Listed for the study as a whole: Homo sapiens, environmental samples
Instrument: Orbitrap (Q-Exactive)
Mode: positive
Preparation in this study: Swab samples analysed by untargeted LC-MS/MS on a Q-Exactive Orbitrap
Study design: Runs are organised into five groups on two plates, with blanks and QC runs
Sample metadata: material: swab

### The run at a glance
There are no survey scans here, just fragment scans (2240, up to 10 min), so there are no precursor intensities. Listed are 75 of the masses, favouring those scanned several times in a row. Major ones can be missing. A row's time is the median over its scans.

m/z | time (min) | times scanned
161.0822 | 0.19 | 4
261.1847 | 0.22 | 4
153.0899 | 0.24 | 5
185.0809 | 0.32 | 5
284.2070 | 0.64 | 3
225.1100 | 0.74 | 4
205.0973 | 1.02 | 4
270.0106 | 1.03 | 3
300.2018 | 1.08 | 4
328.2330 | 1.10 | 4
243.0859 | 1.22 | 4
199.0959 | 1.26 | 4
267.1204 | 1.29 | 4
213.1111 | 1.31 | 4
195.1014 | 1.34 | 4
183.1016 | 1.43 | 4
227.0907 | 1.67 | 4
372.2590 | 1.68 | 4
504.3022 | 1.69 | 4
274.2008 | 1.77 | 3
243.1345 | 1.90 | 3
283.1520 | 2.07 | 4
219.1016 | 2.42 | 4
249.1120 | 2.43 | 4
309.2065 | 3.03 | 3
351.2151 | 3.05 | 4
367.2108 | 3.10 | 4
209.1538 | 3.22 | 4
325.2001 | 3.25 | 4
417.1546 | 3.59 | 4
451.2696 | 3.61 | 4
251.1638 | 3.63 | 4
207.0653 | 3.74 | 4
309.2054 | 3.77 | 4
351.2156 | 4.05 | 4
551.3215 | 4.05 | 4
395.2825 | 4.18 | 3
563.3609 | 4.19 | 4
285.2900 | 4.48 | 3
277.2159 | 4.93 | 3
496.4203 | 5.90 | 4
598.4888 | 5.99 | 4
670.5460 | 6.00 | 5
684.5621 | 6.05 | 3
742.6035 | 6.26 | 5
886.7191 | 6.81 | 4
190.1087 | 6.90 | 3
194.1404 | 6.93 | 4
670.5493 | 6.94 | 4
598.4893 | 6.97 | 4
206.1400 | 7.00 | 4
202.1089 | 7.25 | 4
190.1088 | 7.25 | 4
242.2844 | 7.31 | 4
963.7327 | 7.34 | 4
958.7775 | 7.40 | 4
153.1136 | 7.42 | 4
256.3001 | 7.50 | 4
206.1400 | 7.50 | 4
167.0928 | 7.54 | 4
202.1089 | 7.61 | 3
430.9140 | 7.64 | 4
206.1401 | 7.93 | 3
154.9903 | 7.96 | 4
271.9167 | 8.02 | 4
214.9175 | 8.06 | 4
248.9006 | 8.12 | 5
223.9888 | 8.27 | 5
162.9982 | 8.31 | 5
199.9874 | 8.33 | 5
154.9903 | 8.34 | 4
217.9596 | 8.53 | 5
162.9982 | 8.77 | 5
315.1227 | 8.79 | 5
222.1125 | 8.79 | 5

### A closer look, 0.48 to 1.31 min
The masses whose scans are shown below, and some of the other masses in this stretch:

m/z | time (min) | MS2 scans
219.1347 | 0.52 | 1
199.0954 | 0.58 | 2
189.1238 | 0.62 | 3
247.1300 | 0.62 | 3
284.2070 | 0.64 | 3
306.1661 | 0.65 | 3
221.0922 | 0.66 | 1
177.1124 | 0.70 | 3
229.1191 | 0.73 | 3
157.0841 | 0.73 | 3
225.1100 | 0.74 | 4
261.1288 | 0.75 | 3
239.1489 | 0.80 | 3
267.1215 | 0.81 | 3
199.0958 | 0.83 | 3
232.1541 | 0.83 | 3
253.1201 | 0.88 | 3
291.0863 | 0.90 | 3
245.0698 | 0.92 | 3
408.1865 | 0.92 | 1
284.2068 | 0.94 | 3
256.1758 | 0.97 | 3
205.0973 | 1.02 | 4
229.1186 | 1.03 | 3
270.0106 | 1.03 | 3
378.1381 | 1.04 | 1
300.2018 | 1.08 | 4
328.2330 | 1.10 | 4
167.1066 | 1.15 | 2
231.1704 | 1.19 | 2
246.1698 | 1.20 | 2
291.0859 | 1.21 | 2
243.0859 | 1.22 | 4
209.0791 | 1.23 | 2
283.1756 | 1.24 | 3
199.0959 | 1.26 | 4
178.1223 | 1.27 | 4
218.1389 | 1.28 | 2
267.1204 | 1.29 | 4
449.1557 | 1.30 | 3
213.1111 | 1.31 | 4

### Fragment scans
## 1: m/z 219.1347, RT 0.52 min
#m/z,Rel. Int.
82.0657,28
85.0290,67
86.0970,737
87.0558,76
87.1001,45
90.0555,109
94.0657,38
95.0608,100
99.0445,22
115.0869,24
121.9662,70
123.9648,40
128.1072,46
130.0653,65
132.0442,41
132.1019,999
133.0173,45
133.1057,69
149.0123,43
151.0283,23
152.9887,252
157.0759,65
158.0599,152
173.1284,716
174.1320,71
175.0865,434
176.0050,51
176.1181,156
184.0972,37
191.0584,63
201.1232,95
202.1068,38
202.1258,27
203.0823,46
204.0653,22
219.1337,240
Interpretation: Ion C9H19N2O4+, likely [M+H]+ of C9H18N2O4; structure open. Likely class: Carboxylic acids and derivatives.
Peak formulas, by exact mass:
m/z 85.0290 C4H5O2+
m/z 86.0970 C5H12N+
m/z 87.0558 C3H7N2O+
m/z 90.0555 C3H8NO2+
m/z 95.0608 C5H7N2+
m/z 128.1072 C7H14NO+
m/z 130.0653 C9H8N+
m/z 132.1019 C6H14NO2+
m/z 173.1284 C8H17N2O2+
m/z 201.1232 C9H17N2O3+
m/z 219.1337 C9H19N2O4+ precursor

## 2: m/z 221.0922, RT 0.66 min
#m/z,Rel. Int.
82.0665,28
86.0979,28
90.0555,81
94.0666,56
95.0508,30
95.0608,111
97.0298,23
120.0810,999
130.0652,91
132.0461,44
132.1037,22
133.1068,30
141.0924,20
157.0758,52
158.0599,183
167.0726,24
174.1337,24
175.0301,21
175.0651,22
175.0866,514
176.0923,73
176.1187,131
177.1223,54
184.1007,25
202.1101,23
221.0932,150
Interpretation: Ion C11H13N2O3+, likely [M+H]+ of C11H12N2O3; structure open.
Structure candidates for C11H12N2O3 [M+H]+, most likely first:
0.33 Oxindolylalanine, NC(CC1C(=O)Nc2ccccc21)C(=O)O
0.03 O=C(O)C1CC2c3ccccc3NOC2N1
0.64 other
Peak formulas, by exact mass:
m/z 90.0555 C3H8NO2+
m/z 95.0608 C5H7N2+
m/z 120.0810 C8H10N+
m/z 130.0652 C9H8N+
m/z 157.0758 C10H9N2+
m/z 158.0599 C10H8NO+
m/z 175.0866 C10H11N2O+
m/z 221.0932 C11H13N2O3+ precursor

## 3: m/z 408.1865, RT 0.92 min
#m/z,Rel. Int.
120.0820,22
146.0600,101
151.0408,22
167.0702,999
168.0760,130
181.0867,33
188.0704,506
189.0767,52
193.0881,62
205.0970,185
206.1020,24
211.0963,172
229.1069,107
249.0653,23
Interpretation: Ion formula C17H30NO10+; adduct and structure open.
Peak formulas, by exact mass:
m/z 167.0702 C9H11O3+
m/z 188.0704 C11H10NO2+
m/z 211.0963 C11H15O4+
m/z 229.1069 C11H17O5+

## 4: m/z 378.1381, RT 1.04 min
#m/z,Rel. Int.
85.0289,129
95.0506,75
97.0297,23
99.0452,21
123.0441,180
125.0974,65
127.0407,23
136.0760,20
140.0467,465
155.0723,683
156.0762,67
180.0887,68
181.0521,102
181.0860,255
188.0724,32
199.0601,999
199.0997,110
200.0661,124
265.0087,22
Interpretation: Ion formula C15H24NO10+; adduct and structure open. Likely class: Tannins.
Peak formulas, by exact mass:
m/z 85.0289 C4H5O2+
m/z 123.0441 C7H7O2+
m/z 140.0467 C7H8O3+•
m/z 155.0723 C11H9N+•
m/z 181.0521 C12H7NO+•
m/z 181.0860 C10H13O3+
m/z 199.0601 C9H11O5+
m/z 199.0997 C13H13NO+•

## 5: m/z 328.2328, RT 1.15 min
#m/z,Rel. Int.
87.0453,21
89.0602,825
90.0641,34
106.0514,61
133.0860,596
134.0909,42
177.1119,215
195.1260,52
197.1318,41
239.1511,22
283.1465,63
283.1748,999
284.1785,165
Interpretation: Tentatively CCOCCOCCOCCOCCOCCOCCO (C14H30O7, [M+NH4]+).
Structure candidates for C14H30O7 [M+NH4]+, most likely first:
0.62 CCOCCOCCOCCOCCOCCOCCO
0.38 other
Peak formulas, by exact mass:
m/z 89.0602 C4H9O2+
m/z 133.0860 C6H13O3+
m/z 177.1119 C8H17O4+
m/z 283.1748 C12H27O7+

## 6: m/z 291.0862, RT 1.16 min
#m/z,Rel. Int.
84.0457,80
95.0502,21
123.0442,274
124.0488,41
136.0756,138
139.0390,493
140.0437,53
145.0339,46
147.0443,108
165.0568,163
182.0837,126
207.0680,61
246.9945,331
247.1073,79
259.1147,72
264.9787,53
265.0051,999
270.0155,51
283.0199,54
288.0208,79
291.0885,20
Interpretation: Likely epicatechin, Oc1cc(O)c2c(c1)OC(c1ccc(O)c(O)c1)C(O)C2 (C15H14O6, [M+H]+). Much of the strong signal is not assigned to this ion.

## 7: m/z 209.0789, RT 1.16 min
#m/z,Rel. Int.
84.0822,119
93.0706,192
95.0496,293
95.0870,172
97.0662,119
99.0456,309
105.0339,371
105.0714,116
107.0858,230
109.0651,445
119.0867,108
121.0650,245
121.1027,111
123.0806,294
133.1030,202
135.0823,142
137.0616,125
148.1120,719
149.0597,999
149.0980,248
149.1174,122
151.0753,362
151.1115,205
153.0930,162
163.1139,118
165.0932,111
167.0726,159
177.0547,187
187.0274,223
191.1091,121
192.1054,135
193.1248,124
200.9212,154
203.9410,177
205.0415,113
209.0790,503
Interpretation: Small ions: 123.0806 C8H11O+, 109.0651 C7H9O+, 107.0858 C8H11+, 95.0496 C6H7O+, 93.0706 C7H9+. No confident formula. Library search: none.

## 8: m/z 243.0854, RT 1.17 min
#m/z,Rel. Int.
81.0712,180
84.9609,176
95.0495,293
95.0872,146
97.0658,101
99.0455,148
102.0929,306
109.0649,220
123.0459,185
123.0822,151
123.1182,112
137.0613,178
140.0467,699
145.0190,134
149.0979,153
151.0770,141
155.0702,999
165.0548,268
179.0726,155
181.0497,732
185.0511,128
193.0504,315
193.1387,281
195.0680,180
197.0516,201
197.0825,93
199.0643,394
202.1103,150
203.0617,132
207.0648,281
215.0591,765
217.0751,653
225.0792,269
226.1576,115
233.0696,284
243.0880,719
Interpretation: Precursor loses 2 H2O to 207.0648. Small ions: 155.0702 C8H11O3+, 109.0649 C7H9O+, 95.0495 C6H7O+. No confident formula. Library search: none.

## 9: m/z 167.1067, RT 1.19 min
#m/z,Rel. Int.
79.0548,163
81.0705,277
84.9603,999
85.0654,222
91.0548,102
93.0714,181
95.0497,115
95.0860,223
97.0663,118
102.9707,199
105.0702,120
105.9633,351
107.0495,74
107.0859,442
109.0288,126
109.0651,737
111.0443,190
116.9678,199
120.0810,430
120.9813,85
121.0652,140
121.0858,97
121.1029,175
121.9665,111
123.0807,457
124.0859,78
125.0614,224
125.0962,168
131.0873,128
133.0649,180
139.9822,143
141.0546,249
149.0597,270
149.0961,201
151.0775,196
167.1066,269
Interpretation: Precursor loses H2O to 149.0961, C2H2O to 125.0962, C4H8 to 111.0443, C2H4O2 to 107.0859. Small ions: 149.0961 C10H13O+, 125.0962 C8H13O+, 123.0807 C8H11O+, 121.0652 C8H9O+, 120.0810 C8H10N+, 111.0443 C6H7O2+, 109.0651 C7H9O+, 109.0288 C6H5O2+, 107.0859 C8H11+, 107.0495 C7H7O+, 105.0702 C8H9+, 95.0860 C7H11+, 95.0497 C6H7O+, 91.0548 C7H7+, 85.0654 C5H9O+, 81.0705 C6H9+, 79.0548 C6H7+. Often a marker: 120.0810 (phenylalanine immonium); isomers are possible. No confident formula. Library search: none.

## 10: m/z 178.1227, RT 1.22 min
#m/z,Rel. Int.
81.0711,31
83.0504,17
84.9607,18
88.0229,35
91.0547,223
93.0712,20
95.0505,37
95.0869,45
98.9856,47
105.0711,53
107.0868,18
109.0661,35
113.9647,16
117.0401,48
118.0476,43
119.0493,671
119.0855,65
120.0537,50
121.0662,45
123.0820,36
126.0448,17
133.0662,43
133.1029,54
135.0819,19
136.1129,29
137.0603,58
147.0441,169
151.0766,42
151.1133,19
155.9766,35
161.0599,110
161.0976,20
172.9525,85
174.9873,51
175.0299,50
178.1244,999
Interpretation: Precursor loses C3H9N to 119.0493. Small ions: 119.0855 C9H11+, 91.0547 C7H7+. Often a marker: 91.0547 (benzyl or tropylium); isomers are possible. No confident formula. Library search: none.

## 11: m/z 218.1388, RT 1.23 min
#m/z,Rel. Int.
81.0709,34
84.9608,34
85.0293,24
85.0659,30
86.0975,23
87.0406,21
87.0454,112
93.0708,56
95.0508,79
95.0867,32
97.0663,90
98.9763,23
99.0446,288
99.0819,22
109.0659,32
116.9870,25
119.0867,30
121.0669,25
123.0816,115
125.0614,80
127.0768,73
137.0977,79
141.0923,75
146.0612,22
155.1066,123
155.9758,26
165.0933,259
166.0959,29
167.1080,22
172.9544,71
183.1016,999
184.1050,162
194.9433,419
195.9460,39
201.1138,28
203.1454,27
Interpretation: Ion C10H20NO4+, likely [M+NH4]+ of C10H16O4; structure open. A better scan would help confirm this.
Peak formulas, by exact mass:
m/z 93.0708 C7H9+
m/z 99.0446 C5H7O2+
m/z 155.1066 C9H15O2+
m/z 183.1016 C10H15O3+

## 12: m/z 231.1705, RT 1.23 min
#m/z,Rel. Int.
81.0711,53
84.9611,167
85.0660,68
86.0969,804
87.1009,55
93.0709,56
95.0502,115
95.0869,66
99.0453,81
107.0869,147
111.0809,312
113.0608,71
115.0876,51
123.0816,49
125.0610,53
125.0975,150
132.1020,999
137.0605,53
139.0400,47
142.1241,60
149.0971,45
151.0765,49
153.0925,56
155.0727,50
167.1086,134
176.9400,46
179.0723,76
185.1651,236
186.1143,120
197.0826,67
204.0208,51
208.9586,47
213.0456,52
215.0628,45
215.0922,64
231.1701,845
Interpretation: Ion C11H23N2O3+, likely [M+H]+ of C11H22N2O3; structure open. Likely class: Carboxylic acids and derivatives.
Structure candidates for C11H22N2O3 [M+H]+, most likely first:
0.21 2-(5-aminopentanoylamino)-4-methylpentanoic acid, CC(C)CC(NC(=O)CCCCN)C(=O)O
0.06 Valylleucine, CC(C)CC(NC(=O)C(N)C(C)C)C(=O)O
0.73 other
Peak formulas, by exact mass:
m/z 86.0969 C5H12N+
m/z 93.0709 C7H9+
m/z 95.0502 C6H7O+
m/z 111.0809 C7H11O+
m/z 113.0608 C6H9O2+
m/z 115.0876 C5H11N2O+
m/z 132.1020 C6H14NO2+
m/z 149.0971 C10H13O+
m/z 185.1651 C10H21N2O+
m/z 231.1701 C11H23N2O3+ precursor

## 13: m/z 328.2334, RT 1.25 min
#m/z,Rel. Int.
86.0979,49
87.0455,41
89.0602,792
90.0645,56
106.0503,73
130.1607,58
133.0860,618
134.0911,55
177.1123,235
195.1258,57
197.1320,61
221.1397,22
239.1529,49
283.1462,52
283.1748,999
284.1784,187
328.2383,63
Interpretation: Tentatively CCOCCOCCOCCOCCOCCOCCO (C14H30O7, [M+NH4]+). Likely class: Organooxygen compounds.
Structure candidates for C14H30O7 [M+NH4]+, most likely first:
0.61 CCOCCOCCOCCOCCOCCOCCO
0.39 other
Peak formulas, by exact mass:
m/z 89.0602 C4H9O2+
m/z 133.0860 C6H13O3+
m/z 177.1123 C8H17O4+
m/z 283.1748 C12H27O7+

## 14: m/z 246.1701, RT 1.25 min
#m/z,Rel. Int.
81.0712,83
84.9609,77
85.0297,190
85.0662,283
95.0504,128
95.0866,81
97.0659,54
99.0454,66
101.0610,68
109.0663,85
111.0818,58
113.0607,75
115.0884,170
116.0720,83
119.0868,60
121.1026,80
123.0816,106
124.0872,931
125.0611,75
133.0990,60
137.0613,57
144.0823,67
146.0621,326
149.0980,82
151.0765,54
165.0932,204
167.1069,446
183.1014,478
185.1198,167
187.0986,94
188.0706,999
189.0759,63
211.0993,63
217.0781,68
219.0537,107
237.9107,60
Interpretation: Tentative composition C12H24NO4+.

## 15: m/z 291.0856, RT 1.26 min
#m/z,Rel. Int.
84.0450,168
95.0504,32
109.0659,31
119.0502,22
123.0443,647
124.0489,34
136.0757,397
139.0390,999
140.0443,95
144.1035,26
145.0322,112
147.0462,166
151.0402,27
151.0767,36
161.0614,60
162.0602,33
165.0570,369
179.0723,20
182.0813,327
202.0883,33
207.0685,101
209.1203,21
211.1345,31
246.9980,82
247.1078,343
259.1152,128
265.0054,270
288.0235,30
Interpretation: Tentative composition C15H15O6+. A better scan would help confirm this. Much of the strong signal is not assigned to this ion.

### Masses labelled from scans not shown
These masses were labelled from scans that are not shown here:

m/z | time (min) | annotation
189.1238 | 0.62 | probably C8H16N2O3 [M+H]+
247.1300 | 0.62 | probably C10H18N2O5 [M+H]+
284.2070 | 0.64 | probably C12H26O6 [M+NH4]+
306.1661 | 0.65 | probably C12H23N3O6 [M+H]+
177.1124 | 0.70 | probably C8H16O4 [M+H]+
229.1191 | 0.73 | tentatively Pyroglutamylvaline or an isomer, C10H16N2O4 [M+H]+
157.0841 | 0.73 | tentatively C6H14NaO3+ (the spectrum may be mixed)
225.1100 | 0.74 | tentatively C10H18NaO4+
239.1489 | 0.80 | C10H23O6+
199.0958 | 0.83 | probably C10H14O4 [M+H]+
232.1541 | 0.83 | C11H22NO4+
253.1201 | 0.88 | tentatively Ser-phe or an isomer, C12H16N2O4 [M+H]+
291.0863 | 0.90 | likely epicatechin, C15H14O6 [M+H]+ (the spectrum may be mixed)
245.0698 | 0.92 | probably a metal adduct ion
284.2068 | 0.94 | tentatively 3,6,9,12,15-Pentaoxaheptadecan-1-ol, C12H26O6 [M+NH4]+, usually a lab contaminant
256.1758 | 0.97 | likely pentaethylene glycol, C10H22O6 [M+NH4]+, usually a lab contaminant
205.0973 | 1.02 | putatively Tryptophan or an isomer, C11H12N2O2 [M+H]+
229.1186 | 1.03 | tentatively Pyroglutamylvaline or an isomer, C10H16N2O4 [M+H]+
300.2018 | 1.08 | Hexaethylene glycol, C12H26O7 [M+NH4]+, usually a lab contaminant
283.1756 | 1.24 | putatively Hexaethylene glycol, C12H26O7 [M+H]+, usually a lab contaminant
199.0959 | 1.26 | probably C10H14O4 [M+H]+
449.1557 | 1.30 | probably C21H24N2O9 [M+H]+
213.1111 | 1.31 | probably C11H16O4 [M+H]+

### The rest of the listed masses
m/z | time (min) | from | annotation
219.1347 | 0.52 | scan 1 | probably C9H18N2O4 [M+H]+
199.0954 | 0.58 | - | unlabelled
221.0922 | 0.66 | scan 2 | probably C11H12N2O3 [M+H]+
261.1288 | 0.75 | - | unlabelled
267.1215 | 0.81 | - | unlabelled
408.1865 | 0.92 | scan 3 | C17H30NO10+
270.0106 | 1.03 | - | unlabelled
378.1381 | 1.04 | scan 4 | C15H24NO10+
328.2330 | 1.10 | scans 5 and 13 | tentatively CCOCCOCCOCCOCCOCCOCCO, C14H30O7 [M+NH4]+, usually a lab contaminant
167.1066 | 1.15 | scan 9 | unlabelled
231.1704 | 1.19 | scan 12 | probably C11H22N2O3 [M+H]+
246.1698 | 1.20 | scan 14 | tentatively C12H24NO4+
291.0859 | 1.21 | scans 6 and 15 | likely epicatechin, C15H14O6 [M+H]+ (the spectrum may be mixed)
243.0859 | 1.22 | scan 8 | unlabelled
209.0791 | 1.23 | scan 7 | unlabelled
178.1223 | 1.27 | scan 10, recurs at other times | unlabelled (perhaps background, or a peak's tail)
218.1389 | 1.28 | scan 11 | probably C10H16O4 [M+NH4]+
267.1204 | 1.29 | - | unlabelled